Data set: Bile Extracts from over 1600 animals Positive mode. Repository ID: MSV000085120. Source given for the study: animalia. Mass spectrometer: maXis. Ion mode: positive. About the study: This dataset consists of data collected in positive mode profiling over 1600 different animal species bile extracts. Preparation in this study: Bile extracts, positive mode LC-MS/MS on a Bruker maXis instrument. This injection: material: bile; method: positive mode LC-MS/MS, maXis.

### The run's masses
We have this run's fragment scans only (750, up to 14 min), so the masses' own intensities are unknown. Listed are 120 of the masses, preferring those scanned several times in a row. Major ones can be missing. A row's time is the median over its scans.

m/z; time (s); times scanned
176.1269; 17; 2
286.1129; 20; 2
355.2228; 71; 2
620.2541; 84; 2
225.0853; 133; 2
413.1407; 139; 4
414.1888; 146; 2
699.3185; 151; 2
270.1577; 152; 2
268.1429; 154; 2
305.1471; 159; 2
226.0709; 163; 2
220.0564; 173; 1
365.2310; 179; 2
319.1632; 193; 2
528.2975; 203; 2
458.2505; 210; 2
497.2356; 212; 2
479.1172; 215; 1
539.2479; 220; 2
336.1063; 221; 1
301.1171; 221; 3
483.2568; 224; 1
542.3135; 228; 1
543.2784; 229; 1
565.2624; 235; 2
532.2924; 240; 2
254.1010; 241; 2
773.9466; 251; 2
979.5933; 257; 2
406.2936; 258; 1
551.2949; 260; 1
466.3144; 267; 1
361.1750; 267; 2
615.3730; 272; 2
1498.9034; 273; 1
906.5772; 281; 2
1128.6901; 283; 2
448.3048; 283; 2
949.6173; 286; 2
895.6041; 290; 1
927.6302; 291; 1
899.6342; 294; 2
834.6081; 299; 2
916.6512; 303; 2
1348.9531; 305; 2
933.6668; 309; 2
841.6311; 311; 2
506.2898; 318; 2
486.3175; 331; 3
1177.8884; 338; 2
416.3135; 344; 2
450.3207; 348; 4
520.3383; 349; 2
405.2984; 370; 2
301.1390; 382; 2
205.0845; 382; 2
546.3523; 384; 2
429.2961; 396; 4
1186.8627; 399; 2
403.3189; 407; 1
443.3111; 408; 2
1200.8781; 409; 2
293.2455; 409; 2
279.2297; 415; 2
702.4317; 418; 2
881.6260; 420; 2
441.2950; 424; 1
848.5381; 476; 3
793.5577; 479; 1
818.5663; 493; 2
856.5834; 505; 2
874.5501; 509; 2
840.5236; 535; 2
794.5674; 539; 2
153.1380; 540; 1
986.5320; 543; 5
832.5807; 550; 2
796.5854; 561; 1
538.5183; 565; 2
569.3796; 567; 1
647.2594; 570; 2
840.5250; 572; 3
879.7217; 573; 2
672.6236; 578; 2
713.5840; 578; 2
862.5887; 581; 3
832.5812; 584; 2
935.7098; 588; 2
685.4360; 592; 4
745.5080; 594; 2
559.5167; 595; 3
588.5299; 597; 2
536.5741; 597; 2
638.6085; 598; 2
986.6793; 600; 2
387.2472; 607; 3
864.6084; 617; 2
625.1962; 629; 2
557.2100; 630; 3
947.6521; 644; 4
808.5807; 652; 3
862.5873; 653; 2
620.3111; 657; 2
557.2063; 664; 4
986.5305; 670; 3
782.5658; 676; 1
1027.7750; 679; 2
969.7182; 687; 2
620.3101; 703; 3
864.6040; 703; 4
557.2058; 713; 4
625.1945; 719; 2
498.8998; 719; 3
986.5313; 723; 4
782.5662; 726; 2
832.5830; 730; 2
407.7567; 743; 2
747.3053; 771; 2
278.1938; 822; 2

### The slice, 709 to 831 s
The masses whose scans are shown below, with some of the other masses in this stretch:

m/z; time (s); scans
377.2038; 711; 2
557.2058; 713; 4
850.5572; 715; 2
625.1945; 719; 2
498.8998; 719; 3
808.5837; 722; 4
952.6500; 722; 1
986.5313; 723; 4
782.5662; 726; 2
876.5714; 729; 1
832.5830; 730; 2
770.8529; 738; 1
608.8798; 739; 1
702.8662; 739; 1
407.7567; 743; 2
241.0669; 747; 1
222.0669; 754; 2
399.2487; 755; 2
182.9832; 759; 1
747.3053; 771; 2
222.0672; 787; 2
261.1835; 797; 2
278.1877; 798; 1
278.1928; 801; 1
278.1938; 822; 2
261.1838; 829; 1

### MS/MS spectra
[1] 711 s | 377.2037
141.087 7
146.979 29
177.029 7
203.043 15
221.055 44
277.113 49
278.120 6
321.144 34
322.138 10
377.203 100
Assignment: No confident match or formula.

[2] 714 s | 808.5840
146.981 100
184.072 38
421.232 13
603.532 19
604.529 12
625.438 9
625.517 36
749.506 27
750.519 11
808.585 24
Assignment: Ion formula C46H83NO8P+; adduct and structure open. Confidence 0.93. Likely class: Glycerophospholipids.
Annotated peaks: m/z 808.585 C46H83NO8P+ precursor; m/z 749.506 C43H74O8P+ loss of C3H9N; m/z 603.532 C39H71O4+; m/z 184.072 C5H15NO4P+

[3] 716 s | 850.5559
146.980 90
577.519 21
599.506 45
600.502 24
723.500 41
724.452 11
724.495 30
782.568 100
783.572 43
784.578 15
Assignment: Ion formula probably C45H82NNaO10P+. Another ion of the same compound would help confirm this. Confidence 0.59.
Annotated peaks: m/z 599.506 C34H73NaO4P+; m/z 146.980 C2H5NaO4P+

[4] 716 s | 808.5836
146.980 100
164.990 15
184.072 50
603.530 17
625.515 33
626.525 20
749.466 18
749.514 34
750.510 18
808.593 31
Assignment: Ion formula probably C46H83NO8P+.

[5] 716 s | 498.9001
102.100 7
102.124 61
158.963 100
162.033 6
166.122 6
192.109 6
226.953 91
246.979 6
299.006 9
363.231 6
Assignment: Likely salt cluster ion. Confidence 0.80.

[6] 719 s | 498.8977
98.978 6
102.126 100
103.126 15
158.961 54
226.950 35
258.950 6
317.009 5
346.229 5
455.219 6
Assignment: Likely salt cluster ion. Confidence 0.80.

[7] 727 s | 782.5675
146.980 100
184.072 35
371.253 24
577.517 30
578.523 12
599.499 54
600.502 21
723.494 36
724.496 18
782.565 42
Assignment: Probably PC 34:1, C42H82NO8P, as [M+Na]+. Confidence 0.83.
Annotated peaks: m/z 782.565 C42H82NNaO8P+ precursor; m/z 146.980 C2H5NaO4P+

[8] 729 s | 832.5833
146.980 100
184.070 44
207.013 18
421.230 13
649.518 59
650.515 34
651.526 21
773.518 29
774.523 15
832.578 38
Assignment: Ion formula probably C48H83NO8P+.

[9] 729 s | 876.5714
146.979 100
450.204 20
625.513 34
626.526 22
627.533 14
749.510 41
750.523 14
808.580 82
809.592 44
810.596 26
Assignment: Ion formula probably C47H84NNaO10P+. Another ion of the same compound would help confirm this. Confidence 0.65.

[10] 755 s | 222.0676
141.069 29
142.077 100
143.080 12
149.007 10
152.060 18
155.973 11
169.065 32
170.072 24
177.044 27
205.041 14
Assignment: Tentatively Dehydronorketamine, NC1(c2ccccc2Cl)CCC=CC1=O or a related isomer (C12H12ClNO, [M+H]+). Confidence 0.52. Likely class: Benzene and substituted derivatives.
Structure candidates for C12H12ClNO [M+H]+, most likely first: Dehydronorketamine, NC1(c2ccccc2Cl)CCC=CC1=O (42%); other (58%)
Annotated peaks: m/z 205.041 C12H10ClO+ loss of NH3; m/z 177.044 C11H10Cl+ loss of CH3NO; m/z 141.069 C11H9+ loss of CH4ClNO

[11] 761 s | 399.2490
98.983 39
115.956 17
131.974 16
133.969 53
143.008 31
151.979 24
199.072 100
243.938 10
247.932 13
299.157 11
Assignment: Tentatively Tri(butoxyethyl)phosphate, CCCCOCCOP(=O)(OCCOCCCC)OCCOCCCC (C18H39O7P, [M+H]+). Confidence 0.58. Likely class: Organic phosphoric acids and derivatives.
Structure candidates for C18H39O7P [M+H]+, most likely first: Tri(butoxyethyl)phosphate, CCCCOCCOP(=O)(OCCOCCCC)OCCOCCCC (65%); tris[1-(2-methylpropoxy)ethyl] phosphate, CC(C)COC(C)OP(=O)(OC(C)OCC(C)C)OC(C)OCC(C)C (18%); other (17%)
Annotated peaks: m/z 199.072 C6H16O5P+; m/z 143.008 C2H8O5P+; m/z 98.983 H4O4P+

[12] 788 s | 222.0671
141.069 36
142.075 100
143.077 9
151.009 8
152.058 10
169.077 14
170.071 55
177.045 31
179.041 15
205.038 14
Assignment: Ion formula C12H13ClNO+; adduct and structure open. A better scan would help confirm this. Much of the strong signal is not assigned to this ion.

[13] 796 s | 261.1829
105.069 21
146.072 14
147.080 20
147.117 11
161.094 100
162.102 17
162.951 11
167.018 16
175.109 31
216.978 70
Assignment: Ion formula probably C17H25O2+. Confidence 0.54.
Annotated peaks: m/z 161.094 C11H13O+; m/z 147.080 C10H11O+; m/z 105.069 C8H9+

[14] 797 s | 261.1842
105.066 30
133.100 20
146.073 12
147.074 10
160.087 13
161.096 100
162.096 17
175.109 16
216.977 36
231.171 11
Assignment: Fragments with one fitting formula: 133.100 C10H13+.

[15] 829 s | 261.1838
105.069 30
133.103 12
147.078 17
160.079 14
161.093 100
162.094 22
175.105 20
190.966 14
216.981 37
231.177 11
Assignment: Ion C17H25O2+, likely [M+H]+ of C17H24O2; structure open. Much of the strong signal is not assigned to this ion.

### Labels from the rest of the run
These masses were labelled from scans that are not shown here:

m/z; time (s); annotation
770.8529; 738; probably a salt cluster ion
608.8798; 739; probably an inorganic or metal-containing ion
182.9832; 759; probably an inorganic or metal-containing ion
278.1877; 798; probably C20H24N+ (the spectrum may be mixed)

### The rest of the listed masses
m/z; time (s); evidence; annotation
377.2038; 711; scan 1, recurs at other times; unassigned (perhaps background, or a peak's tail)
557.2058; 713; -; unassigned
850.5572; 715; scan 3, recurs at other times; tentatively C45H82NNaO10P+ (perhaps background, or a peak's tail)
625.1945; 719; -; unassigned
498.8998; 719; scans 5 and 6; probably a salt cluster ion
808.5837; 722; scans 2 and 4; C46H83NO8P+
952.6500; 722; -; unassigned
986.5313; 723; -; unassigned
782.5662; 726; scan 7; likely PC 34:1, C42H82NO8P [M+Na]+
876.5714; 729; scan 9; tentatively C47H84NNaO10P+
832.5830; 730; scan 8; tentatively C48H83NO8P+
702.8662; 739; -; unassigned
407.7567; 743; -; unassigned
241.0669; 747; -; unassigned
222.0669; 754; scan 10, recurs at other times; tentatively Dehydronorketamine or an isomer, C12H12ClNO [M+H]+ (perhaps background, or a peak's tail)
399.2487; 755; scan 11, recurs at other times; tentatively Tri(butoxyethyl)phosphate, C18H39O7P [M+H]+, usually a lab contaminant (perhaps background, or a peak's tail)
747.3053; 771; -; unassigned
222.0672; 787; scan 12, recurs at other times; probably C12H13ClNO+ (the spectrum may be mixed) (perhaps background, or a peak's tail)
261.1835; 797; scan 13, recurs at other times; tentatively C17H25O2+ (perhaps background, or a peak's tail)
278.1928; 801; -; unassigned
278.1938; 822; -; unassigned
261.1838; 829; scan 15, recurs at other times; probably C17H24O2 [M+H]+ (the spectrum may be mixed) (perhaps background, or a peak's tail)